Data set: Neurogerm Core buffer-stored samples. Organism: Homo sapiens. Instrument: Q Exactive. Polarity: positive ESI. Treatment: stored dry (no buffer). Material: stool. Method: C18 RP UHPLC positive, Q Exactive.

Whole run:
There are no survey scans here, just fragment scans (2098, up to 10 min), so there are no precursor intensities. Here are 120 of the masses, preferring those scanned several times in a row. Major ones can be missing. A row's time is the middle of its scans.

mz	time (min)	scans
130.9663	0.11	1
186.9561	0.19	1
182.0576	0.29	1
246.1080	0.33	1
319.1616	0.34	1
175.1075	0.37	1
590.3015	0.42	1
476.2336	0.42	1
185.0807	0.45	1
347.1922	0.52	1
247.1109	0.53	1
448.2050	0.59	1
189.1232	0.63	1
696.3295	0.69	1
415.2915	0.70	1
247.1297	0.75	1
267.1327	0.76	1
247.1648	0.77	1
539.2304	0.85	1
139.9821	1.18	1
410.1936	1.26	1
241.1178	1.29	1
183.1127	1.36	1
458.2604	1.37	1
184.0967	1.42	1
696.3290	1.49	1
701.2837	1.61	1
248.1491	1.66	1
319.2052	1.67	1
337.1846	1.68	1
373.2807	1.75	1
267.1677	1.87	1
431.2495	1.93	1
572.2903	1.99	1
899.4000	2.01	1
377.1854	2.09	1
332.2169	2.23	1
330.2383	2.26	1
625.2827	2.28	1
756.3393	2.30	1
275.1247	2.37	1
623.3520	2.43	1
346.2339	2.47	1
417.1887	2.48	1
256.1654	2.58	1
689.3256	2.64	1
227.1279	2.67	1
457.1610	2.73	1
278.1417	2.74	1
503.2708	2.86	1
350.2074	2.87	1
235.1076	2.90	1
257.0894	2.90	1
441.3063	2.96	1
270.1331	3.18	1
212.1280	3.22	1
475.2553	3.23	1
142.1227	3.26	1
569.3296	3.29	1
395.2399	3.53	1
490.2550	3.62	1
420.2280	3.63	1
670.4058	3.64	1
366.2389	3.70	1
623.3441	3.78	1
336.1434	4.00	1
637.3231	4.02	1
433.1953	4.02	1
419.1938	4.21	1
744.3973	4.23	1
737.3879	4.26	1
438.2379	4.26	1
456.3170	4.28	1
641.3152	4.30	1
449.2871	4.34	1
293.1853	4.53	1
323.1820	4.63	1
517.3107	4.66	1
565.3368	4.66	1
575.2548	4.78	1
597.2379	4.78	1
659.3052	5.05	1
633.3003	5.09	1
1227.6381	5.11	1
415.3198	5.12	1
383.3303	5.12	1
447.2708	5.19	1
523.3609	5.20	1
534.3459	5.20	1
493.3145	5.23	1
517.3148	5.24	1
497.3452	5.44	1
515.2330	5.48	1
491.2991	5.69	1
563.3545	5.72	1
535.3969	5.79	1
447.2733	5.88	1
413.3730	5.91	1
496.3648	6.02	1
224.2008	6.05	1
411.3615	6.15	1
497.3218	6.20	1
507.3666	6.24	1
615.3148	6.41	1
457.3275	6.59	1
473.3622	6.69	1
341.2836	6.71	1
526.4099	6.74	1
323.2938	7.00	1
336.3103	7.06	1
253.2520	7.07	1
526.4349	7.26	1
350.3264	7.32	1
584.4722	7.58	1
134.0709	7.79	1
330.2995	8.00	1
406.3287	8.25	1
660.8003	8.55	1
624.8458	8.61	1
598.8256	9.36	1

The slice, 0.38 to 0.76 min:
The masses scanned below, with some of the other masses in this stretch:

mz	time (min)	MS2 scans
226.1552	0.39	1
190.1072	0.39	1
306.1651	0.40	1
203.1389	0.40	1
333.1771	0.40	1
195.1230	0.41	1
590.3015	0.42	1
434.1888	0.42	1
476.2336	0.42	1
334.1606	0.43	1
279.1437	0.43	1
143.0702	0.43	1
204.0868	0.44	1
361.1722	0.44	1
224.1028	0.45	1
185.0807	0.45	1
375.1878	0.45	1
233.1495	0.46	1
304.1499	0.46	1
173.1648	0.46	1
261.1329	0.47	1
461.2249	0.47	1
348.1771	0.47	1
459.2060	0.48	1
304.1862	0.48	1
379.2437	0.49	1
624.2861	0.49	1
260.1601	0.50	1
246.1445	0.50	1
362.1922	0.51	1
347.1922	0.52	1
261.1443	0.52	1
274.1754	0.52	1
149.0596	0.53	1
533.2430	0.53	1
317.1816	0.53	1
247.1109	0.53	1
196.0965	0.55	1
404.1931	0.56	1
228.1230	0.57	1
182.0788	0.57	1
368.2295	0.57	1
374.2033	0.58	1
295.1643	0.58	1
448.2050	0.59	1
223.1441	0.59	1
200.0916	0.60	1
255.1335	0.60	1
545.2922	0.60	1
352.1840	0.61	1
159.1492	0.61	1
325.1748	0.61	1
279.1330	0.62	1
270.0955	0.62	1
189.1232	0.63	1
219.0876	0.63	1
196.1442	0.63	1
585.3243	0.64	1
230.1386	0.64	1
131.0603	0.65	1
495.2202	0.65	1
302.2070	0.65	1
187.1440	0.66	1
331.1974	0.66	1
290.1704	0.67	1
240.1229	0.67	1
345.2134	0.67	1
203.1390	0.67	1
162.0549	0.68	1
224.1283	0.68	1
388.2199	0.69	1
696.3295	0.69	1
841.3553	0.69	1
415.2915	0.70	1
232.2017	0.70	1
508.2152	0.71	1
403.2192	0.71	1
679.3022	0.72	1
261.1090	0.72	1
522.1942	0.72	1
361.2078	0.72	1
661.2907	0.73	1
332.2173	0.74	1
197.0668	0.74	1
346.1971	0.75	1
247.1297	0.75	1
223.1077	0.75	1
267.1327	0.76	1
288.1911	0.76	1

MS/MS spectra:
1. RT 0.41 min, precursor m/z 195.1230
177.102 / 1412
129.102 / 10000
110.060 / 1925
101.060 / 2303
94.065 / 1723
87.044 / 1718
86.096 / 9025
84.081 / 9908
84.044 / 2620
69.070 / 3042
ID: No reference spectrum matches. Candidate ion formulas, none certain: C9H15N4O+ 0.15. Small ions: 94.065 C6H8N+, 86.096 C5H12N+, 84.081 C5H10N+, 84.044 C4H6NO+.

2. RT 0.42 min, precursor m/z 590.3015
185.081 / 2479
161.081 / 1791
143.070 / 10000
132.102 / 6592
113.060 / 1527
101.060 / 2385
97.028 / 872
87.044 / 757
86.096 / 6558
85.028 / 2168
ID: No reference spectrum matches. Candidate ion formulas, none certain: C24H48NO15+ 0.42. Small ions: 87.044 C4H7O2+, 86.096 C5H12N+, 85.028 C4H5O2+.

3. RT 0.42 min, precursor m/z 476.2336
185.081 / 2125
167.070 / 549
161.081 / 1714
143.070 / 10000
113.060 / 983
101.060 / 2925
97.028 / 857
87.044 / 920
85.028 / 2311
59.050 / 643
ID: Likely formula C18H34O13 ([M+NH4]+, ion C18H38NO13+).
Peaks:
59.050 C3H7O+
85.028 C4H5O2+
87.044 C4H7O2+
97.028 C5H5O2+
101.060 C5H9O2+
113.060 C6H9O2+
143.070 C7H11O3+
161.081 C7H13O4+
167.070 C9H11O3+
185.081 C9H13O4+

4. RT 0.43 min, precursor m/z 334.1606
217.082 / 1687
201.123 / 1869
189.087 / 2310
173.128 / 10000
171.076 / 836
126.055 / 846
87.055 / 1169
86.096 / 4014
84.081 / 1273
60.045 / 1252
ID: Likely formula C13H23N3O7 ([M+H]+, ion C13H24N3O7+). Likely class: Polypeptides.
Peaks:
60.045 C2H6NO+
84.081 C5H10N+
86.096 C5H12N+
87.055 C3H7N2O+
126.055 C6H8NO2+
171.076 C7H11N2O3+
173.128 C8H17N2O2+
189.087 C7H13N2O4+
201.123 C9H17N2O3+
217.082 C8H13N2O5+
Candidates for C13H23N3O7 [M+H]+, with the chance of each:
Ser-Leu-Asp, CC(C)CC(NC(=O)C(N)CO)C(=O)NC(CC(=O)O)C(=O)O 0.11
Ser-Ile-Asp, CCC(C)C(NC(=O)C(N)CO)C(=O)NC(CC(=O)O)C(=O)O 0.03
none of these 0.86

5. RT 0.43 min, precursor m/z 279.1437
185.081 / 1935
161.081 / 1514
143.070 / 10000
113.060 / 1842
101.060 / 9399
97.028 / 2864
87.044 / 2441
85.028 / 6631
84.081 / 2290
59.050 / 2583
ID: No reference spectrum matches. Formula: undetermined. Small ions: 87.044 C4H7O2+, 85.028 C4H5O2+, 84.081 C5H10N+, 59.050 C3H7O+.

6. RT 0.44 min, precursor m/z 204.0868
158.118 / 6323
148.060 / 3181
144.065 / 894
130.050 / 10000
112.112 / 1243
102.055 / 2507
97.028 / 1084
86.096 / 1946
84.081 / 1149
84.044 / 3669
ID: [M+H]+ of C8H13NO5; a weak lead is 2-(propanoylamino)pentanedioic acid, CCC(=O)NC(CCC(=O)O)C(=O)O or something close to it. Likely class: Carboxylic acids and derivatives.
Peaks:
84.044 C4H6NO+
84.081 C5H10N+
86.096 C5H12N+
97.028 C5H5O2+
102.055 C4H8NO2+
130.050 C5H8NO3+
144.065 C6H10NO3+
148.060 C5H10NO4+
Candidates for C8H13NO5 [M+H]+, with the chance of each:
2-(propanoylamino)pentanedioic acid, CCC(=O)NC(CCC(=O)O)C(=O)O 0.42
none of these 0.58

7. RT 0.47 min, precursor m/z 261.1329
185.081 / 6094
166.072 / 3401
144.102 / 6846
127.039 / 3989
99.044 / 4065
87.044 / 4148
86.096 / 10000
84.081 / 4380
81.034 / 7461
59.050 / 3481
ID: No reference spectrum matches. Formula: undetermined. Small ions: 87.044 C4H7O2+, 86.096 C5H12N+, 84.081 C5H10N+, 59.050 C3H7O+.

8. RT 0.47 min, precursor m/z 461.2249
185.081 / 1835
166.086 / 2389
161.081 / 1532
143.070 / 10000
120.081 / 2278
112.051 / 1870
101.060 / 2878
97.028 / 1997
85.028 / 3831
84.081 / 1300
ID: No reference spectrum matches. Formula: undetermined. Small ions: 120.081 C8H10N+, 85.028 C4H5O2+, 84.081 C5H10N+.

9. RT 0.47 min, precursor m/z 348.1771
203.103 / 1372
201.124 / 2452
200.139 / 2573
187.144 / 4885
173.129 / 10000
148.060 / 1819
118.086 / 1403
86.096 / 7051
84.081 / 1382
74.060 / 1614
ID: Likely formula C14H25N3O7 ([M+H]+, ion C14H26N3O7+). This scan alone may not settle the call.
Peaks:
74.060 C3H8NO+
84.081 C5H10N+
86.096 C5H12N+
118.086 C5H12NO2+
148.060 C5H10NO4+
173.129 C8H17N2O2+
187.144 C9H19N2O2+
200.139 C9H18N3O2+
201.124 C9H17N2O3+
203.103 C8H15N2O4+
Candidates for C14H25N3O7 [M+H]+, with the chance of each:
Leu-Ser-Glu, CC(C)CC(N)C(=O)NC(CO)C(=O)NC(CCC(=O)O)C(=O)O 0.12
none of these 0.88

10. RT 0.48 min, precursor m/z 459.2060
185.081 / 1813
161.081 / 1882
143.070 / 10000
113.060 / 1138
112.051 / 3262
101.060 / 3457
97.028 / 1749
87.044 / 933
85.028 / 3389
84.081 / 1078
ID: Comes out with scan 3, and together they fit one molecule, C18H34O13, as [M+NH4]+ there and [M+H]+ here. From this scan alone: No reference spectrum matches. Candidate ion formulas, none certain: C23H31N4O4S+ 0.08. Small ions: 87.044 C4H7O2+, 85.028 C4H5O2+, 84.081 C5H10N+.

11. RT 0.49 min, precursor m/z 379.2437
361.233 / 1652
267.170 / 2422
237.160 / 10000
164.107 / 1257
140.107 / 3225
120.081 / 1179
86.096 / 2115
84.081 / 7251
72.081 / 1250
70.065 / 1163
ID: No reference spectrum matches. Candidate ion formulas, none certain: C17H35N2O7+ 0.61. The first would be C17H34N2O7 as [M+H]+. Assuming C17H35N2O7+: assigned product ions: 361.233 C17H33N2O6+, 267.170 C14H23N2O3+, 164.107 C10H14NO+, 140.107 C8H14NO+, 120.081 C8H10N+, 86.096 C5H12N+, 84.081 C5H10N+, 72.081 C4H10N+, 70.065 C4H8N+. Neutral losses: H2O to 361.233.

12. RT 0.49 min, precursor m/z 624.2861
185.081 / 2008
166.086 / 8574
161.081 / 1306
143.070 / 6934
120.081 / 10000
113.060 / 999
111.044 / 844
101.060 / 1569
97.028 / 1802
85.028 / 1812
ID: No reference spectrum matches. Candidate ion formulas, none certain: C27H46NO15+ 0.62. Assuming C27H46NO15+: fragment formulas: 185.081 C9H13O4+, 166.086 C9H12NO2+, 161.081 C7H13O4+, 143.070 C7H11O3+, 113.060 C6H9O2+, 111.044 C6H7O2+, 101.060 C5H9O2+, 97.028 C5H5O2+, 85.028 C4H5O2+.

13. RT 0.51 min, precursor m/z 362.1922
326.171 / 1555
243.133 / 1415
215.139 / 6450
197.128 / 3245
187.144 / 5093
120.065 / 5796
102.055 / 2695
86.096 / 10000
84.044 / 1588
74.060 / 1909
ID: Likely formula C15H27N3O7 ([M+H]+, ion C15H28N3O7+). Likely class: Polypeptides.
Peaks:
74.060 C3H8NO+
84.044 C4H6NO+
86.096 C5H12N+
102.055 C4H8NO2+
120.065 C4H10NO3+
187.144 C9H19N2O2+
197.128 C10H17N2O2+
215.139 C10H19N2O3+
243.133 C11H19N2O4+
326.171 C15H24N3O5+
Candidates for C15H27N3O7 [M+H]+, with the chance of each:
Leu-Glu-Thr, CC(C)CC(N)C(=O)NC(CCC(=O)O)C(=O)NC(C(=O)O)C(C)O 0.09
Ile-Glu-Thr, CCC(C)C(N)C(=O)NC(CCC(=O)O)C(=O)NC(C(=O)O)C(C)O 0.05
Leu-Thr-Glu, CC(C)CC(N)C(=O)NC(C(=O)NC(CCC(=O)O)C(=O)O)C(C)O 0.04
none of these 0.82

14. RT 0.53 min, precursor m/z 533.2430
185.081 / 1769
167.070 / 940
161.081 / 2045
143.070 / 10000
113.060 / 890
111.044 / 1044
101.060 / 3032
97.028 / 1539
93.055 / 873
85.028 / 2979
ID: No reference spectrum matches. Candidate ion formulas, none certain: C32H34N2NaO4+ 0.20. Small ions: 93.055 C3H9O3+, 85.028 C4H5O2+.

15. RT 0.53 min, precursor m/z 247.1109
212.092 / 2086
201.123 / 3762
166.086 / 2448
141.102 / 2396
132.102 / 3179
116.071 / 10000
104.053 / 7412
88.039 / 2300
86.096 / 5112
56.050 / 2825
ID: [M+H]+ of C10H18N2O3S; a weak lead is Methionylproline, CSCCC(N)C(=O)N1CCCC1C(=O)O or something close to it. Likely class: Carboxylic acids and derivatives.
Peaks:
56.050 C3H6N+
86.096 C5H12N+
88.039 C3H6NO2+
104.053 C4H10NS+
116.071 C5H10NO2+
132.102 C6H14NO2+
141.102 C7H13N2O+
166.086 C9H12NO2+
201.123 C9H17N2O3+

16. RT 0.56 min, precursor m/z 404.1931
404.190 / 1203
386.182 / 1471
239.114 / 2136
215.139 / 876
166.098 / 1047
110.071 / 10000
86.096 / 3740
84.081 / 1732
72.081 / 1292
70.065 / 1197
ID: Likely CC(O)C(NC(=O)C(N)Cc1cnc[nH]1)C(=O)NC(Cc1ccccc1)C(=O)O or a close isomer (C19H25N5O5, [M+H]+). Likely class: Polypeptides.
Peaks:
70.065 C4H8N+
72.081 C4H10N+
84.081 C5H10N+
86.096 C5H12N+
110.071 C5H8N3+
166.098 C8H12N3O+
215.139 C10H19N2O3+
239.114 C10H15N4O3+
386.182 C19H24N5O4+
404.190 precursor

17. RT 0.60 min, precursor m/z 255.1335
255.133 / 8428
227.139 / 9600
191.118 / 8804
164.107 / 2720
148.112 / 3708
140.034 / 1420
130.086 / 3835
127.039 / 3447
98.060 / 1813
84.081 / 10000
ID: The ion is C12H19N2O4+. Likely class: Carboxylic acids and derivatives.
Peaks:
84.081 C5H10N+
98.060 C5H8NO+
127.039 C6H7O3+
130.086 C6H12NO2+
140.034 C6H6NO3+
148.112 C10H14N+
164.107 C10H14NO+
191.118 C11H15N2O+
227.139 C11H19N2O3+
255.133 precursor

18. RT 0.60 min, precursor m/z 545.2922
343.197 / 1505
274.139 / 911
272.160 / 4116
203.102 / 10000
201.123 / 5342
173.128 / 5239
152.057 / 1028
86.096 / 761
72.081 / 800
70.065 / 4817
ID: Likely formula C23H40N6O9 ([M+H]+, ion C23H41N6O9+). Likely class: Polypeptides.
Peaks:
70.065 C4H8N+
72.081 C4H10N+
86.096 C5H12N+
152.057 C5H6N5O+
173.128 C8H17N2O2+
201.123 C9H17N2O3+
203.102 C8H15N2O4+
272.160 C12H22N3O4+
274.139 C11H20N3O5+
Candidates for C23H40N6O9 [M+H]+, with the chance of each:
CC(NC(=O)C(NC(=O)C(N)C(C)O)C(C)C)C(=O)NC(C)C(=O)N1CCCC1C(=O)NC(CO)C(=O)O 0.46
none of these 0.54

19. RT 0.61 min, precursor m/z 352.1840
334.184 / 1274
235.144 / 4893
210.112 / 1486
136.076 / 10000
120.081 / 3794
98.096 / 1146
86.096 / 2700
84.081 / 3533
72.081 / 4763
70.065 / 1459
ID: [M+H]+ of C17H25N3O5; a weak lead is Tyr-Val-Ala, CC(NC(=O)C(NC(=O)C(N)Cc1ccc(O)cc1)C(C)C)C(=O)O or something close to it.
Peaks:
70.065 C4H8N+
72.081 C4H10N+
84.081 C5H10N+
86.096 C5H12N+
98.096 C6H12N+
120.081 C8H10N+
136.076 C8H10NO+
210.112 C11H16NO3+
235.144 C13H19N2O2+
Candidates for C17H25N3O5 [M+H]+, with the chance of each:
Tyr-Val-Ala, CC(NC(=O)C(NC(=O)C(N)Cc1ccc(O)cc1)C(C)C)C(=O)O 0.13
Tyr-Ala-Val, CC(NC(=O)C(N)Cc1ccc(O)cc1)C(=O)NC(C(=O)O)C(C)C 0.12
Val-Tyr-Ala, CC(NC(=O)C(Cc1ccc(O)cc1)NC(=O)C(N)C(C)C)C(=O)O 0.03
none of these 0.72

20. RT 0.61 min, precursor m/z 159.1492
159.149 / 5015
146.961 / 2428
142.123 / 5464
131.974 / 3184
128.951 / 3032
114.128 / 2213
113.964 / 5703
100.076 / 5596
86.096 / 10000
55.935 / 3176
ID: Likely formula C8H18N2O ([M+H]+, ion C8H19N2O+).

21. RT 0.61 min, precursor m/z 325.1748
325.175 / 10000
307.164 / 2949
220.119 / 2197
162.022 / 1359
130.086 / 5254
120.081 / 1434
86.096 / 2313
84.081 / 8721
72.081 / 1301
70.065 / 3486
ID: Tentative composition C16H25N2O5+. This spectrum alone may not be enough to confirm it.
Peaks:
70.065 C4H8N+
72.081 C4H10N+
84.081 C5H10N+
86.096 C5H12N+
120.081 C8H10N+
130.086 C6H12NO2+
220.119 C9H18NO5+
307.164 C16H23N2O4+
325.175 precursor

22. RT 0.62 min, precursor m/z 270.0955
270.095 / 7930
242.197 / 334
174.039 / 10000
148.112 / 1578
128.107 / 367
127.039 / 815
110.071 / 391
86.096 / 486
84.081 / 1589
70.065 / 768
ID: [M+Na]+ of C11H13N5O2; a weak lead is Nc1nc2c(ncn2C2C=CC(CO)C2)c(=O)[nH]1 or something close to it.
Peaks:
70.065 C4H8N+
84.081 C5H10N+
174.039 C5H5N5NaO+
270.095 precursor
Candidates for C11H13N5O2 [M+Na]+, with the chance of each:
Nc1nc2c(ncn2C2C=CC(CO)C2)c(=O)[nH]1 0.14
none of these 0.86

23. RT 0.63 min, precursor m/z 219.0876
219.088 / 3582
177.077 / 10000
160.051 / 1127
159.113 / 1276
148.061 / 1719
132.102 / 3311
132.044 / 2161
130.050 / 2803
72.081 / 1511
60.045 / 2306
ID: Tentative composition C10H11N4O2+.
Peaks:
60.045 C2H6NO+
132.044 C8H6NO+
160.051 C8H6N3O+
177.077 C8H9N4O+
219.088 precursor
Candidates for C10H10N4O2 [M+H]+, with the chance of each:
N'-(4-oxo-3H-phthalazin-1-yl)acetohydrazide, CC(=O)NNc1n[nH]c(=O)c2ccccc12 0.04
CC(=O)NNc1nncc2c(O)cccc12 (in silico) 0.04
CC(=O)NNc1ncnc2c(O)cccc12 (in silico) 0.03
none of these 0.89

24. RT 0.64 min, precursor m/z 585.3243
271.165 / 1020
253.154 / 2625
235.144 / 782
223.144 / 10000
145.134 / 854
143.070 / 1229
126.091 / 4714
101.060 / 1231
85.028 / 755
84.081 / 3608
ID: Tentative composition C25H49N2O13+.
Peaks:
84.081 C5H10N+
85.028 C4H5O2+
101.060 C5H9O2+
126.091 C7H12NO+
143.070 C7H11O3+
145.134 C7H17N2O+
223.144 C12H19N2O2+
235.144 C13H19N2O2+
253.154 C13H21N2O3+
271.165 C13H23N2O4+

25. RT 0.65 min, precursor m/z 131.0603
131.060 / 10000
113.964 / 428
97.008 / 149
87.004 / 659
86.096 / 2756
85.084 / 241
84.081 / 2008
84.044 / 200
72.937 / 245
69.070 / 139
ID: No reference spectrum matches. Formula: undetermined.

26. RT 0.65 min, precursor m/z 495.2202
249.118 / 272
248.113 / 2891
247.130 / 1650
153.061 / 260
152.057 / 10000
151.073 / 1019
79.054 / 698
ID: Elutes with scan 22, and together they fit one molecule, C11H13N5O2, as [M+Na]+ there and [2M+H]+ here. [2M+H]+ of C11H13N5O2; a weak lead is Nc1nc2c(ncn2C2C=CC(CO)C2)c(=O)[nH]1 or something close to it. Another ion of the same compound would help confirm this.
Peaks:
79.054 C6H7+
152.057 C5H6N5O+
247.130 C11H15N6O+
248.113 C11H14N5O2+

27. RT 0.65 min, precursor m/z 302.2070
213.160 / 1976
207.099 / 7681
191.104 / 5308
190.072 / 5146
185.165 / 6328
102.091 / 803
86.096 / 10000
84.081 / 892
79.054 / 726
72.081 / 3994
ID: Likely formula C14H27N3O4 ([M+H]+, ion C14H28N3O4+).
Peaks:
72.081 C4H10N+
79.054 C6H7+
84.081 C5H10N+
86.096 C5H12N+
102.091 C5H12NO+
185.165 C10H21N2O+
213.160 C11H21N2O2+
Candidates for C14H27N3O4 [M+H]+, with the chance of each:
Leu-Val-Ala, CC(C)CC(N)C(=O)NC(C(=O)NC(C)C(=O)O)C(C)C 0.10
Ile-Val-Ala, CCC(C)C(N)C(=O)NC(C(=O)NC(C)C(=O)O)C(C)C 0.08
Val-Ile-Ala, CCC(C)C(NC(=O)C(N)C(C)C)C(=O)NC(C)C(=O)O 0.07
Leu-Ala-Val, CC(C)CC(N)C(=O)NC(C)C(=O)NC(C(=O)O)C(C)C 0.07
Ile-Ala-Val, CCC(C)C(N)C(=O)NC(C)C(=O)NC(C(=O)O)C(C)C 0.05
none of these 0.63

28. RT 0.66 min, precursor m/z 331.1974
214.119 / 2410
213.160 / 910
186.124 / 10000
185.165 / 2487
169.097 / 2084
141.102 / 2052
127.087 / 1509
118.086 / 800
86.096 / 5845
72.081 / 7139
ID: [M+H]+ of C14H26N4O5; a weak lead is Asn-Val-Val, CC(C)C(NC(=O)C(NC(=O)C(N)CC(N)=O)C(C)C)C(=O)O or something close to it. Likely class: Polypeptides.
Peaks:
72.081 C4H10N+
86.096 C5H12N+
118.086 C5H12NO2+
127.087 C6H11N2O+
141.102 C7H13N2O+
169.097 C8H13N2O2+
185.165 C10H21N2O+
186.124 C8H16N3O2+
213.160 C11H21N2O2+
214.119 C9H16N3O3+
Candidates for C14H26N4O5 [M+H]+, with the chance of each:
Asn-Val-Val, CC(C)C(NC(=O)C(NC(=O)C(N)CC(N)=O)C(C)C)C(=O)O 0.37
none of these 0.63

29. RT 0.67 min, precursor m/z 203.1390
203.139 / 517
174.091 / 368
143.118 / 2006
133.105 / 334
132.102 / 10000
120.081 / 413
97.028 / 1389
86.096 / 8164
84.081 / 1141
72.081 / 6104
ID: Likely formula C9H18N2O3 ([M+H]+, ion C9H19N2O3+).
Peaks:
72.081 C4H10N+
84.081 C5H10N+
86.096 C5H12N+
97.028 C5H5O2+
120.081 C8H10N+
132.102 C6H14NO2+
143.118 C7H15N2O+
203.139 precursor

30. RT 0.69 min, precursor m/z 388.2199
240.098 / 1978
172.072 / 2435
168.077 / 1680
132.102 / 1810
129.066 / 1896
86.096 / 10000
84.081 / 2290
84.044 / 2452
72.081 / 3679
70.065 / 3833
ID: Tentative composition C16H30N5O6+.
Peaks:
70.065 C4H8N+
72.081 C4H10N+
84.044 C4H6NO+
84.081 C5H10N+
86.096 C5H12N+
129.066 C5H9N2O2+
132.102 C6H14NO2+
168.077 C7H10N3O2+
172.072 C6H10N3O3+
240.098 C10H14N3O4+

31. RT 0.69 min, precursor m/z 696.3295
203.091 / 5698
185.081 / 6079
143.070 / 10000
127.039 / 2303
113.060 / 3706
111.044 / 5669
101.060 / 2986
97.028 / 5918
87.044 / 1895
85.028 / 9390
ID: Likely formula C27H50O19 ([M+NH4]+, ion C27H54NO19+).
Peaks:
85.028 C4H5O2+
87.044 C4H7O2+
97.028 C5H5O2+
101.060 C5H9O2+
111.044 C6H7O2+
113.060 C6H9O2+
127.039 C6H7O3+
143.070 C7H11O3+
185.081 C9H13O4+
203.091 C9H15O5+

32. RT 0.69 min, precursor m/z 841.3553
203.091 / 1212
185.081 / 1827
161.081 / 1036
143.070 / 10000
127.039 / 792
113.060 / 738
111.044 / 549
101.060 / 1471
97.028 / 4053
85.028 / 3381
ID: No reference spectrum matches. Formula: undetermined. Small ions: 85.028 C4H5O2+.

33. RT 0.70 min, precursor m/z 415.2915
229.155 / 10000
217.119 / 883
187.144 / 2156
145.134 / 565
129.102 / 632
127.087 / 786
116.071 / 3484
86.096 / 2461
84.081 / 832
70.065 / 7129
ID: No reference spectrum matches. Candidate ion formulas, none certain: C20H39N4O5+ 0.23. Small ions: 116.071 C5H10NO2+, 86.096 C5H12N+, 84.081 C5H10N+, 70.065 C4H8N+.

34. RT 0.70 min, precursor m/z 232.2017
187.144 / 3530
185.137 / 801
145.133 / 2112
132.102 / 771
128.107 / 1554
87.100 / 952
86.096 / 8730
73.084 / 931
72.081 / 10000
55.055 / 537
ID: Tentative composition C11H26N3O2+. This spectrum alone may not be enough to confirm it.
Peaks:
55.055 C4H7+
72.081 C4H10N+
86.096 C5H12N+
128.107 C7H14NO+
132.102 C6H14NO2+
145.133 C7H17N2O+
187.144 C9H19N2O2+

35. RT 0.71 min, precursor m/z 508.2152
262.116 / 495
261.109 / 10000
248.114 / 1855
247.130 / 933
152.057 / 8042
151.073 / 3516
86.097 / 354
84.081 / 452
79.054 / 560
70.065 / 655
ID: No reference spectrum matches. Formula: undetermined. Small ions: 79.054 C6H7+, 70.065 C4H8N+.

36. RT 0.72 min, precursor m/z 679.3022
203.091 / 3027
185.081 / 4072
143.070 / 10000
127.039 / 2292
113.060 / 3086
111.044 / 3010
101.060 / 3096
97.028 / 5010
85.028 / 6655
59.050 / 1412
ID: Elutes with scan 31, and the two masses fit one molecule, C27H50O19, as [M+NH4]+ there and [M+H]+ here. The ion is then C27H51O19+.
Peaks:
59.050 C3H7O+
85.028 C4H5O2+
97.028 C5H5O2+
101.060 C5H9O2+
111.044 C6H7O2+
113.060 C6H9O2+
127.039 C6H7O3+
143.070 C7H11O3+
185.081 C9H13O4+
203.091 C9H15O5+

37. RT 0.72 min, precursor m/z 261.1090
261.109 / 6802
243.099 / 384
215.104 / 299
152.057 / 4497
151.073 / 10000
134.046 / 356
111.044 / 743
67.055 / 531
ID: Likely formula C11H12N6O2 ([M+H]+, ion C11H13N6O2+).
Peaks:
67.055 C5H7+
111.044 C6H7O2+
152.057 C5H6N5O+
261.109 precursor
Candidates for C11H12N6O2 [M+H]+, with the chance of each:
Nc1nc(N)c2ncn(C3C=CC(C(=O)O)C3)c2n1 (in silico) 0.19
none of these 0.81

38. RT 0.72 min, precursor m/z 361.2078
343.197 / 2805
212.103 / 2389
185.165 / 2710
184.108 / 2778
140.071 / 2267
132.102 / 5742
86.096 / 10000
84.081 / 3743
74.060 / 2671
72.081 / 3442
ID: [M+H]+ of C15H28N4O6; a weak lead is Gln-Thr-Leu, CC(C)CC(NC(=O)C(NC(=O)C(N)CCC(N)=O)C(C)O)C(=O)O or something close to it.
Peaks:
72.081 C4H10N+
74.060 C3H8NO+
84.081 C5H10N+
86.096 C5H12N+
132.102 C6H14NO2+
140.071 C7H10NO2+
184.108 C8H14N3O2+
185.165 C10H21N2O+
212.103 C9H14N3O3+
343.197 C15H27N4O5+
Candidates for C15H28N4O6 [M+H]+, with the chance of each:
Gln-Thr-Leu, CC(C)CC(NC(=O)C(NC(=O)C(N)CCC(N)=O)C(C)O)C(=O)O 0.30
Gln-Thr-Ile, CCC(C)C(NC(=O)C(NC(=O)C(N)CCC(N)=O)C(C)O)C(=O)O 0.11
none of these 0.59

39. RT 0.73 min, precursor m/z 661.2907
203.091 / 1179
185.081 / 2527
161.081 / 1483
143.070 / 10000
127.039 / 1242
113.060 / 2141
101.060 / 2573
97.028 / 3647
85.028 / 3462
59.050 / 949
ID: Appears at about the same time as scan 31, and together they fit one molecule, C27H50O19, as [M+NH4]+ there and [M+H-H2O]+ here. So this ion is probably C27H49O18+.
Peaks:
59.050 C3H7O+
85.028 C4H5O2+
97.028 C5H5O2+
101.060 C5H9O2+
113.060 C6H9O2+
127.039 C6H7O3+
143.070 C7H11O3+
161.081 C7H13O4+
185.081 C9H13O4+
203.091 C9H15O5+

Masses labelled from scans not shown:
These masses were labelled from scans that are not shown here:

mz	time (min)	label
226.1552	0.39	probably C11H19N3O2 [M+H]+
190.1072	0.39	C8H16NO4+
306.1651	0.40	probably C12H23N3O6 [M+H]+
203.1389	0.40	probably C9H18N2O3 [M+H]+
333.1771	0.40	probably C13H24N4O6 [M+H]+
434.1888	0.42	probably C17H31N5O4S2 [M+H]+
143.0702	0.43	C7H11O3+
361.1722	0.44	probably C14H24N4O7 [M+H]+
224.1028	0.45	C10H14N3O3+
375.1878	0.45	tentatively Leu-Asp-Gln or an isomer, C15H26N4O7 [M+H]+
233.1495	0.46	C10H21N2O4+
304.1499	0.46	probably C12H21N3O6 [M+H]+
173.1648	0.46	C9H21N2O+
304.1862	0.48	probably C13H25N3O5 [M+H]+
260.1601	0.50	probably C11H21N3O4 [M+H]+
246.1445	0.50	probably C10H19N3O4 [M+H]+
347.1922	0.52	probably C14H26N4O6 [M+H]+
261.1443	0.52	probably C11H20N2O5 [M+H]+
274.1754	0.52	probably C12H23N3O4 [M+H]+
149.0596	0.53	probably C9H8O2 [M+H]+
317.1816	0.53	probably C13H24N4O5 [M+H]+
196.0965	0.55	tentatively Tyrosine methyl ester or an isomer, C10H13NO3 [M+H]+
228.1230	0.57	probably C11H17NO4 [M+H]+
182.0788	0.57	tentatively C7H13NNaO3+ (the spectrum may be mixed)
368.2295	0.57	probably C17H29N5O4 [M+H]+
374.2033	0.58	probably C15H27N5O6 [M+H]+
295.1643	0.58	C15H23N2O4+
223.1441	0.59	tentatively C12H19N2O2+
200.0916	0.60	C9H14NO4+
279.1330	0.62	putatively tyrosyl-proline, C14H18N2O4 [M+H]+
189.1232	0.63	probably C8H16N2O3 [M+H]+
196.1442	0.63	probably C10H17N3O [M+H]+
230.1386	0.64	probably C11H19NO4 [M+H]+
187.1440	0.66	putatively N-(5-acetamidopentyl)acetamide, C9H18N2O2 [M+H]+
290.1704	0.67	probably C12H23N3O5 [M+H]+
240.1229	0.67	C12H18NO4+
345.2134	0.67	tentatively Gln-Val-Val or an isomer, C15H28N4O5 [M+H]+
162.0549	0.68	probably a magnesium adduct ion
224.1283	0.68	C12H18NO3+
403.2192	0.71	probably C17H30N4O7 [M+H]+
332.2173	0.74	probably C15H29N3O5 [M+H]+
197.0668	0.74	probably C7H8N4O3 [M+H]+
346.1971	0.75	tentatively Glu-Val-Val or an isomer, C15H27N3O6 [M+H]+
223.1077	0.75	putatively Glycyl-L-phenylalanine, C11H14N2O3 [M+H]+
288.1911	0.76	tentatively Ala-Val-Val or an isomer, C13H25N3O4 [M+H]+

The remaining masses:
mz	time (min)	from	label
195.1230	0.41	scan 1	unassigned
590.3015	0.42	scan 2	unassigned
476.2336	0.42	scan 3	probably C18H34O13 [M+NH4]+
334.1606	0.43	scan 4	probably C13H23N3O7 [M+H]+
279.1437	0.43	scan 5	unassigned
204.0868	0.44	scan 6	tentatively 2-(propanoylamino)pentanedioic acid or an isomer, C8H13NO5 [M+H]+
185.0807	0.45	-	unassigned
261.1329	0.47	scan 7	unassigned
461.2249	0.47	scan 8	unassigned
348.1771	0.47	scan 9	probably C14H25N3O7 [M+H]+
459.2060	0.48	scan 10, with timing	probably [M+H]+ of the molecule that gives 476.2336 (C18H34O13)
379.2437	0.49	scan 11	unassigned
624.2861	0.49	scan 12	unassigned
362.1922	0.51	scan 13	probably C15H27N3O7 [M+H]+
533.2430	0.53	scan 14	unassigned
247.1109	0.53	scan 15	tentatively Methionylproline or an isomer, C10H18N2O3S [M+H]+
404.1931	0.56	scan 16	likely CC(O)C(NC(=O)C(N)Cc1cnc[nH]1)C(=O)NC(Cc1ccccc1)C(=O)O or an isomer, C19H25N5O5 [M+H]+
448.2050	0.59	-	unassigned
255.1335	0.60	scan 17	C12H19N2O4+
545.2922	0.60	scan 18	probably C23H40N6O9 [M+H]+
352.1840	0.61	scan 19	tentatively Tyr-Val-Ala or an isomer, C17H25N3O5 [M+H]+
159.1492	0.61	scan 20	probably C8H18N2O [M+H]+
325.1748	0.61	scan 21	tentatively C16H25N2O5+
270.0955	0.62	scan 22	tentatively Nc1nc2c(ncn2C2C=CC(CO)C2)c(=O)[nH]1 or an isomer, C11H13N5O2 [M+Na]+
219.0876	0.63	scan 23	tentatively C10H11N4O2+
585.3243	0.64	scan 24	tentatively C25H49N2O13+
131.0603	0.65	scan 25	unassigned
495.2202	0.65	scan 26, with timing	probably [2M+H]+ of the molecule that gives 270.0955 (tentatively Nc1nc2c(ncn2C2C=CC(CO)C2)c(=O)[nH]1 or an isomer)
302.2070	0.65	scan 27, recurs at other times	probably C14H27N3O4 [M+H]+ (perhaps background, or a peak's tail)
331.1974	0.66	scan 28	tentatively Asn-Val-Val or an isomer, C14H26N4O5 [M+H]+
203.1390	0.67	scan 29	probably C9H18N2O3 [M+H]+
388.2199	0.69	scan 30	tentatively C16H30N5O6+
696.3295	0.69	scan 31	probably C27H50O19 [M+NH4]+
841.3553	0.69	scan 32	unassigned
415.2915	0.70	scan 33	unassigned
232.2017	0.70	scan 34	tentatively C11H26N3O2+
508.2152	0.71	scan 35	unassigned
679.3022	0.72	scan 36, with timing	probably [M+H]+ of the molecule that gives 696.3295 (C27H50O19)
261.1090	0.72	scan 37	probably C11H12N6O2 [M+H]+
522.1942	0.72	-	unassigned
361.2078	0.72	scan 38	tentatively Gln-Thr-Leu or an isomer, C15H28N4O6 [M+H]+
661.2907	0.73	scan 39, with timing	probably [M+H-H2O]+ of the molecule that gives 696.3295 (C27H50O19)
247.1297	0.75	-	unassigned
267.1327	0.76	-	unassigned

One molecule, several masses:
- At 0.42 min, 2 masses probably come from one molecule, C18H34O13: 476.2336 [M+NH4]+ and 459.2060 [M+H]+.
- At 0.62 min, 2 masses probably come from one molecule, tentatively Nc1nc2c(ncn2C2C=CC(CO)C2)c(=O)[nH]1 or an isomer (C11H13N5O2): 270.0955 [M+Na]+ and 495.2202 [2M+H]+.
- At 0.69 min, 3 masses probably come from one molecule, C27H50O19: 696.3295 [M+NH4]+, 679.3022 [M+H]+ and 661.2907 [M+H-H2O]+.